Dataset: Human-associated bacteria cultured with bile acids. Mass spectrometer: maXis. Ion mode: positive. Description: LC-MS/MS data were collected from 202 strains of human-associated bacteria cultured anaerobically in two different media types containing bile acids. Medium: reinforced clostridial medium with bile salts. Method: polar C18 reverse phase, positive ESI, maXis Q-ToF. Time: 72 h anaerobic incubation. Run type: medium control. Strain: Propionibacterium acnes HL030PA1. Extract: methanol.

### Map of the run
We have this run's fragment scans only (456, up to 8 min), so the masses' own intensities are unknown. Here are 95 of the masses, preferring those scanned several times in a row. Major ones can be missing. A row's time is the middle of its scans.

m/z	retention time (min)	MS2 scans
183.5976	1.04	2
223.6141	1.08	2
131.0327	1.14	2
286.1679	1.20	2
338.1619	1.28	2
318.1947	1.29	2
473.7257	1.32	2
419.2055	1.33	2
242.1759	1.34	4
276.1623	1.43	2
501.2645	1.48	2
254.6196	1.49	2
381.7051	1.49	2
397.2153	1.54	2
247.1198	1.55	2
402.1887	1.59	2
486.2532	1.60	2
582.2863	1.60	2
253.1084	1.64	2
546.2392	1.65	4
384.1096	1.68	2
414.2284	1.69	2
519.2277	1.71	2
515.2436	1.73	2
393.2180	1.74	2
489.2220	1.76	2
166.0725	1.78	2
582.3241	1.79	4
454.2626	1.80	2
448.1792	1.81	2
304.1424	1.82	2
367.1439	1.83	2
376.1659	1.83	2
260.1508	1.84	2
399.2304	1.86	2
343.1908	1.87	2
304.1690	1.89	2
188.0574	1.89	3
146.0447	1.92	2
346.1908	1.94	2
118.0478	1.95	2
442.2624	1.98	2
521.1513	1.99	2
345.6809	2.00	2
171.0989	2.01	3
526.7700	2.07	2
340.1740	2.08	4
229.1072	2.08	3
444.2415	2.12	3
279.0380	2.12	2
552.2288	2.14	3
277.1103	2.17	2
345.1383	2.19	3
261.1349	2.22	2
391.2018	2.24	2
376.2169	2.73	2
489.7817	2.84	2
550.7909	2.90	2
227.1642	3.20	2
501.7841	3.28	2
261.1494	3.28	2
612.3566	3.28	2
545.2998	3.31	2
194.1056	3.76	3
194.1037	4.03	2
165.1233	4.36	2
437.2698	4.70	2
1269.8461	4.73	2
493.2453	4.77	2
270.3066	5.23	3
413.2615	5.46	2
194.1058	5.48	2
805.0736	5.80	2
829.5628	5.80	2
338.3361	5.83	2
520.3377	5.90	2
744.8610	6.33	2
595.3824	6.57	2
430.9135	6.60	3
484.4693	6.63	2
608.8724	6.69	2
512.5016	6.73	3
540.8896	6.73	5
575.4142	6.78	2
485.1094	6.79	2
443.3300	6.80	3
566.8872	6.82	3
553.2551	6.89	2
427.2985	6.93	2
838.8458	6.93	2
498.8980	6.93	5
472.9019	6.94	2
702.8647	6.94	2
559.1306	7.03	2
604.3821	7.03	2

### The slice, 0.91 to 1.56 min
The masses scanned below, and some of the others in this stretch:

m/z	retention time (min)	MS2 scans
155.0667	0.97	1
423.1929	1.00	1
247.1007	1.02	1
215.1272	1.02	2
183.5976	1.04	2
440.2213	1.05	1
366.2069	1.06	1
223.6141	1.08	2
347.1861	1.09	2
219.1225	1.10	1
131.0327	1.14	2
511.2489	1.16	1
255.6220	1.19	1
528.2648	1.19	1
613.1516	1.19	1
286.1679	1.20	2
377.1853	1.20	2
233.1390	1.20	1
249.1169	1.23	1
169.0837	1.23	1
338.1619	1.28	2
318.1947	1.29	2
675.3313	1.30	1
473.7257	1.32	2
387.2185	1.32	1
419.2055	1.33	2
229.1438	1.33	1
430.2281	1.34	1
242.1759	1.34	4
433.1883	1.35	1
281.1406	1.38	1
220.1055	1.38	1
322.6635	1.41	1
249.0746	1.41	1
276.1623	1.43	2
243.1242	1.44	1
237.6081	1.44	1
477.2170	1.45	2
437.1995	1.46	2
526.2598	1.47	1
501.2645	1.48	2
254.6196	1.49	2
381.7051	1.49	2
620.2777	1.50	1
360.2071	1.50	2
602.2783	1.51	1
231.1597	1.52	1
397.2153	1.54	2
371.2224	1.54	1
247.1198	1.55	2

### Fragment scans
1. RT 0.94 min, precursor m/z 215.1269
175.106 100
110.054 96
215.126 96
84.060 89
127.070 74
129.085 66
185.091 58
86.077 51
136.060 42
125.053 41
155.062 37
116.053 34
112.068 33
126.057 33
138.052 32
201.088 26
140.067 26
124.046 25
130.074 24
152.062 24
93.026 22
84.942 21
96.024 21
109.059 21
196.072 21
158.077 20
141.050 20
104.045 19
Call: Unknown.

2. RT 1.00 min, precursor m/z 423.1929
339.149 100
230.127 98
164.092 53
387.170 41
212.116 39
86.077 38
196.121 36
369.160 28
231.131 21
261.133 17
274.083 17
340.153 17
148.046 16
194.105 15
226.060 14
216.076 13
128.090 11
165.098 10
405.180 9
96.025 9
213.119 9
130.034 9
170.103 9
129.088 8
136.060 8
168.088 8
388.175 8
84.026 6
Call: Neutral losses: 2 H2O to 387.170, 3 H2O to 369.160.

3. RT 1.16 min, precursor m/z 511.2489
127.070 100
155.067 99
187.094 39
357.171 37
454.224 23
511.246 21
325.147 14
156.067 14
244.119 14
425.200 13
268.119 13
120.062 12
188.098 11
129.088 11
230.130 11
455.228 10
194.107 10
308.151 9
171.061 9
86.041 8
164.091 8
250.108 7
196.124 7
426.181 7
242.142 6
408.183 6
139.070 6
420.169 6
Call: C22H35N6O8+; most likely C22H34N6O8 as [M+H]+. No structure assigned. Estimated probability 0.81. Class: Polypeptides. This scan alone may not settle the call.
Candidates for C22H34N6O8 [M+H]+, with the chance of each:
- CC(NC(=O)C1CCCN1C(=O)CNC(=O)C1CC(O)CN1C(=O)C1CCCN1C(=O)CN)C(=O)O 45%
- none of these 55%
Peaks:
- 164.091 C6H14NO4+
- 325.147 C9H21N6O7+ loss of C13H14O
- 511.246 C22H35N6O8+ precursor

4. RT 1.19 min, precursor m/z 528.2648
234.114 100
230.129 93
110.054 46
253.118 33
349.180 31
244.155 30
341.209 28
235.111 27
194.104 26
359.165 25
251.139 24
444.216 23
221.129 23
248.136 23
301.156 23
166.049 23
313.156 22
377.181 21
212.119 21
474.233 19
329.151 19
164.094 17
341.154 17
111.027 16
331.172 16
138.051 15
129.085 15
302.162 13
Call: Best ion formula, uncertain: C23H38N5O9+. This scan alone may not settle the call. Estimated probability 0.68.
Candidates for C23H37N5O9 [M+H]+, with the chance of each:
- CC(C)CC(NCC(=O)C(O)C(O)C(O)CO)C(=O)NC(Cc1cnc[nH]1)C(=O)N1CCCC1C(=O)O (in silico) 11%
- none of these 89%
Peaks:
- 164.094 C7H10N5+
- 166.049 C8H8NO3+
- 194.104 C8H12N5O+
- 212.119 C13H14N3+
- 221.129 C12H17N2O2+
- 230.129 C13H16N3O+
- 234.114 C16H14N2+•
- 235.111 C17H15O+
- 251.139 C13H19N2O3+
- 253.118 C12H17N2O4+
- 301.156 C17H21N2O3+
- 302.162 C15H20N5O2+
- 331.172 C11H27N2O9+ loss of C12H11N3
- 341.154 C12H25N2O9+ loss of C11H13N3
- 349.180 C21H23N3O2+•
- 474.233 C23H32N5O6+ loss of 3 H2O

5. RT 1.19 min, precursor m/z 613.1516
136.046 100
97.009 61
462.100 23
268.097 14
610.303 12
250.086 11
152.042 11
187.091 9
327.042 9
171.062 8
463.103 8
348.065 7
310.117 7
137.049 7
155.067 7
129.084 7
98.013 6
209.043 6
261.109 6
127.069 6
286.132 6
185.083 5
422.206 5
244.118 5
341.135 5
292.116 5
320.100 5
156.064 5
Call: Best ion formula, uncertain: C20H26N10O11P+. This scan alone may not settle the call. Estimated probability 0.72.
Candidates for C20H25N10O11P [M+H]+, with the chance of each:
- Nc1nc2c(ncn2C2OC(COP(=O)(O)OC3C(CO)OC(n4cnc5c(N)ncnc54)C3O)C(O)C2O)c(=O)[nH]1 13%
- Nc1nc2c(ncn2C2OC(CO)C(O)C2OP(=O)(O)OCC2OC(n3cnc4c(N)ncnc43)C(O)C2O)c(=O)[nH]1 9%
- Nc1nc2c(ncn2C2OC(CO)C(OP(=O)(O)OCC3OC(n4cnc5c(N)ncnc54)C(O)C3O)C2O)c(=O)[nH]1 5%
- COC1OC(n2cnc3c(=O)[nH]c(N)nc32)C(O)C1OP(=O)(O)OCC1OC(n2cnc3c(N)ncnc32)C(O)C1O 3%
- none of these 70%

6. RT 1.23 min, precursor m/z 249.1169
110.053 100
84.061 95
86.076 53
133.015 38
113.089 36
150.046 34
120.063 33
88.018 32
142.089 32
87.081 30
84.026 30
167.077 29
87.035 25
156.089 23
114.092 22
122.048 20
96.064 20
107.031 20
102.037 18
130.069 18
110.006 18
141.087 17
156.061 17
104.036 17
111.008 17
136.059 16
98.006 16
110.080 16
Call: Small ions: 87.081 C5H11O+.

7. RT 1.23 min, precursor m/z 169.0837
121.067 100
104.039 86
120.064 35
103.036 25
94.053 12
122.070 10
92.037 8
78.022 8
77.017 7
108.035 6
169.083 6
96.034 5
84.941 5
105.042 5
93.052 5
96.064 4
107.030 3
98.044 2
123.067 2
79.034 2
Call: Best ion formula, uncertain: C5H9N6O+. This ion alone may not settle the call. Much of the strong signal is not assigned to this ion.

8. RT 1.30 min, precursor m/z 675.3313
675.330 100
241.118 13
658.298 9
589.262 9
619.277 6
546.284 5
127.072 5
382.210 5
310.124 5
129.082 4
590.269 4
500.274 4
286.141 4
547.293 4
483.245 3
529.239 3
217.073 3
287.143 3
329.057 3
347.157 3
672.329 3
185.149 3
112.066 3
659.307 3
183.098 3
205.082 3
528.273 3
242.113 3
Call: C27H47N8O12+; most likely C27H46N8O12 as [M+H]+. No structure assigned. This scan alone may not settle the call. Estimated probability 0.81.
Candidates for C27H46N8O12 [M+H]+, with the chance of each:
- CC(C)CC(NC(=O)C(CCC(=O)O)NC(=O)C(N)CCCN=C(N)N)C(=O)NC(CCC(=O)O)C(=O)NC(CCC(=O)O)C(=O)O 13%
- CCC(C)C(NC(=O)C(CCC(=O)O)NC(=O)C(N)CCCNC(=N)N)C(=O)NC(CCC(=O)O)C(=O)NC(CCC(=O)O)C(=O)O (in silico) 4%
- none of these 83%
Peaks:
- 205.082 C7H13N2O5+
- 217.073 C10H9N4O2+
- 241.118 C11H17N2O4+
- 242.113 C10H16N3O4+
- 547.293 C19H43N6O12+ loss of C8H4N2
- 590.269 C24H40N5O12+ loss of C3H7N3
- 675.330 C27H47N8O12+ precursor

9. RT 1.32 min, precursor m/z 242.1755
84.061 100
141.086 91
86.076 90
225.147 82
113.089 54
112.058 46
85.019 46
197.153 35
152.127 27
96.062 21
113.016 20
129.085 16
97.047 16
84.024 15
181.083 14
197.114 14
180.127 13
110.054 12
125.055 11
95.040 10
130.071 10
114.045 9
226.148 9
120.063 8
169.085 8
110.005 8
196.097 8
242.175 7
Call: Best ion formula, uncertain: C13H24NO3+. Much of the strong signal is not assigned to this ion.

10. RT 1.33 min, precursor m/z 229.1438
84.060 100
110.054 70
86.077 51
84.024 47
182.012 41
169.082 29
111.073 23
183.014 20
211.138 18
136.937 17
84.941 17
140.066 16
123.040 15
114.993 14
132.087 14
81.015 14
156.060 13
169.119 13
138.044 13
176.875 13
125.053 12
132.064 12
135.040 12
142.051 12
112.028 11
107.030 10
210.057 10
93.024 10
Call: Best ion formula, uncertain: C12H21O4+. The call may need more than this one scan. Much of the strong signal is not assigned to this ion.

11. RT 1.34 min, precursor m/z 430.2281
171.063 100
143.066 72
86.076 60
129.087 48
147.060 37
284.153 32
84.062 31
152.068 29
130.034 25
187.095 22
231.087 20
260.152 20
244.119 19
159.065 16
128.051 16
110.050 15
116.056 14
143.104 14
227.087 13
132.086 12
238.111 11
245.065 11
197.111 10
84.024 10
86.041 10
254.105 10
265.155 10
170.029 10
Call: Composition C18H32N5O7+; not identified further. This scan alone may not settle the call.

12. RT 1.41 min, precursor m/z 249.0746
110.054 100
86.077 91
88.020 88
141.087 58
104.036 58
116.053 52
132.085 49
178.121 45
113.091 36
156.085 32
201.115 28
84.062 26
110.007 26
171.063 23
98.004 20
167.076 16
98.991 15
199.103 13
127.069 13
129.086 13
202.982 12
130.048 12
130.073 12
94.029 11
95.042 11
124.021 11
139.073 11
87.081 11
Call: Small ions: 94.029 C5H4NO+.

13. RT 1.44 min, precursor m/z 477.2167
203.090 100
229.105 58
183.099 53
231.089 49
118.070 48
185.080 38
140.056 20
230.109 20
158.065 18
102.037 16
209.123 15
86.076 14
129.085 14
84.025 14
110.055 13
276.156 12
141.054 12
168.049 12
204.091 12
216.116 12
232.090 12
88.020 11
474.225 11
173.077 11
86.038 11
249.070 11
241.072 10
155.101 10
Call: Best ion formula, uncertain: C19H33N4O10+. This scan alone may not settle the call. Estimated probability 0.66.
Candidates for C19H32N4O10 [M+H]+, with the chance of each:
- CC(C)C(NC(=O)C(CCC(=O)O)NC(=O)C(CCC(=O)O)NC(=O)C(N)C(C)O)C(=O)O (in silico) 10%
- none of these 90%
Peaks:
- 140.056 C3H10NO5+
- 141.054 C7H9O3+
- 168.049 C4H10NO6+
- 185.080 C9H13O4+
- 229.105 C9H15N3O4+•
- 241.072 C12H9N4O2+
- 249.070 C8H13N2O7+
- 276.156 C11H22N3O5+

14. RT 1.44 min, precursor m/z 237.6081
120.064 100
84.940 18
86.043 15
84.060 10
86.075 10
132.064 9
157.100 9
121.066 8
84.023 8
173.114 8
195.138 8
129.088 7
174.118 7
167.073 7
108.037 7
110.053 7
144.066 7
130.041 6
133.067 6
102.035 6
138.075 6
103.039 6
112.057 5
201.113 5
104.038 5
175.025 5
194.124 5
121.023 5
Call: Not annotated.

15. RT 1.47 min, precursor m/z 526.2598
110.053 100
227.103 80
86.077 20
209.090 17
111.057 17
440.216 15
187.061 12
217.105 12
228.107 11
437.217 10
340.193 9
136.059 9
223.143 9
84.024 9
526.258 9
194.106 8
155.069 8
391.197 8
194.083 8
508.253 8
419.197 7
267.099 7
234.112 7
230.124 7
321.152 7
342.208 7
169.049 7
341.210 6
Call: Best ion formula, uncertain: C22H36N7O8+. This scan alone may not settle the call.

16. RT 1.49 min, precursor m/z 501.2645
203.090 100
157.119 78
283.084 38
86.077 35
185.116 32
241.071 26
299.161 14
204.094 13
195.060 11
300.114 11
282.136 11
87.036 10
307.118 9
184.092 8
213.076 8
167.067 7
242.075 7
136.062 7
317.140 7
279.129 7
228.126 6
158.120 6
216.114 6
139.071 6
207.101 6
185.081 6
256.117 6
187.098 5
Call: Best ion formula, uncertain: C21H37N6O8+. This scan alone may not settle the call. Estimated probability 0.67.
Candidates for C21H36N6O8 [M+H]+, with the chance of each:
- CC(C)CC(NC(=O)C(C)N)C(=O)NC(CC(N)=O)C(=O)NC(CO)C(=O)N1CCCC1C(=O)O 10%
- CCC(C)C(N)C(=O)NC(C)C(=O)NCC(=O)NCC(=O)N1CCCC1C(=O)NC(CO)C(=O)O 6%
- none of these 84%
Peaks:
- 136.062 C5H6N5+
- 139.071 C3H11N2O4+
- 184.092 C4H14N3O5+
- 187.098 C10H11N4+
- 195.060 C5H11N2O6+
- 207.101 C12H15O3+
- 213.076 C10H13O5+
- 256.117 C12H18NO5+
- 279.129 C9H19N4O6+
- 299.161 C14H23N2O5+
- 300.114 C7H18N5O8+
- 307.118 C16H19O6+ loss of C5H18N6O2

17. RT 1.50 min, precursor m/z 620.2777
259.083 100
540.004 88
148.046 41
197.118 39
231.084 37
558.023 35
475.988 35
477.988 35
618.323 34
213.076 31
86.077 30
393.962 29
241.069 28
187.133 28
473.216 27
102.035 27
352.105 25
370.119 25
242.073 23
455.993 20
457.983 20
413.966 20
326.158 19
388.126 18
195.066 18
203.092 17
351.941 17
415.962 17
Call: Composition C25H42N5O13+; not identified further. This scan alone may not settle the call.

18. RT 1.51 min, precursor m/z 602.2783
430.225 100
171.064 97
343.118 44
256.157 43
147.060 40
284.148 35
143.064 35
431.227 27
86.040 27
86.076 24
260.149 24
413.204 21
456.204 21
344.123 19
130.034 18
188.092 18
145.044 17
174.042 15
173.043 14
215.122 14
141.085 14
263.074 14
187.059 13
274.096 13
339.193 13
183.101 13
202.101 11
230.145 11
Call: C24H40N7O11+; most likely C24H39N7O11 as [M+H]+. No structure assigned. This scan alone may not settle the call. Estimated probability 0.86.
Peaks:
- 171.064 C6H9N3O3+•
- 174.042 C7H4N5O+
- 183.101 C10H15O3+
- 187.059 C8H11O5+
- 263.074 C6H11N6O6+
- 274.096 C17H12N3O+
- 430.225 C13H32N7O9+ loss of C11H8O2
- 456.204 C14H30N7O10+ loss of C10H10O

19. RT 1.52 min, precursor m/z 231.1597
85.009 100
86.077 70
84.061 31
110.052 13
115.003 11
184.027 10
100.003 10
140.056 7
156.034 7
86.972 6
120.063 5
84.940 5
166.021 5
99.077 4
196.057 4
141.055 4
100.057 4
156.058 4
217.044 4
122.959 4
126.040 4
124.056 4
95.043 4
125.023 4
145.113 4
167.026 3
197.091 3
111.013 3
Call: No confident match or formula.

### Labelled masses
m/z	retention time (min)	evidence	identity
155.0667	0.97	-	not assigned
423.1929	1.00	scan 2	not assigned
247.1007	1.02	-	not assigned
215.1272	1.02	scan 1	not assigned
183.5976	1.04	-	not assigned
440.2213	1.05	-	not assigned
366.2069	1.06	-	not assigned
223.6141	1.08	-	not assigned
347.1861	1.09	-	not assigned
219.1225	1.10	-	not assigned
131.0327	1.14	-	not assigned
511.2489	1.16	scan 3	probably C22H34N6O8 [M+H]+
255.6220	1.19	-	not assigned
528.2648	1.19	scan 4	tentatively C23H38N5O9+
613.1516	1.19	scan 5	tentatively C20H26N10O11P+
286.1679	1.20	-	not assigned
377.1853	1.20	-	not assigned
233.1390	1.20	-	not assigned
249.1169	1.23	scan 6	not assigned
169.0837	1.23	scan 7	tentatively C5H9N6O+ (the spectrum may be mixed)
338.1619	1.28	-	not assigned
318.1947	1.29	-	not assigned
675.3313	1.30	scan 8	probably C27H46N8O12 [M+H]+
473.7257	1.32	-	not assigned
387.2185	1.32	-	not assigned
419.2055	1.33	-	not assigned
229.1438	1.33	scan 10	tentatively C12H21O4+ (the spectrum may be mixed)
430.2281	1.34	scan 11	probably C18H32N5O7+
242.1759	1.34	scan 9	tentatively C13H24NO3+ (the spectrum may be mixed)
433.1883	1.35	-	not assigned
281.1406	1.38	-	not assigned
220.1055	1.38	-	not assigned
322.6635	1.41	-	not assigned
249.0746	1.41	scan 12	not assigned
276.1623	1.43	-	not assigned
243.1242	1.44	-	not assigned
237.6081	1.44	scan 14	not assigned
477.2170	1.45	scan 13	tentatively C19H33N4O10+
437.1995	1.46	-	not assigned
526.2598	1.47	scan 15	tentatively C22H36N7O8+
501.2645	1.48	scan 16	tentatively C21H37N6O8+
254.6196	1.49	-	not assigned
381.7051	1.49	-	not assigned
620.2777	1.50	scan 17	probably C25H42N5O13+
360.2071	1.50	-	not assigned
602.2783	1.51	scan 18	probably C24H39N7O11 [M+H]+
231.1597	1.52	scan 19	not assigned
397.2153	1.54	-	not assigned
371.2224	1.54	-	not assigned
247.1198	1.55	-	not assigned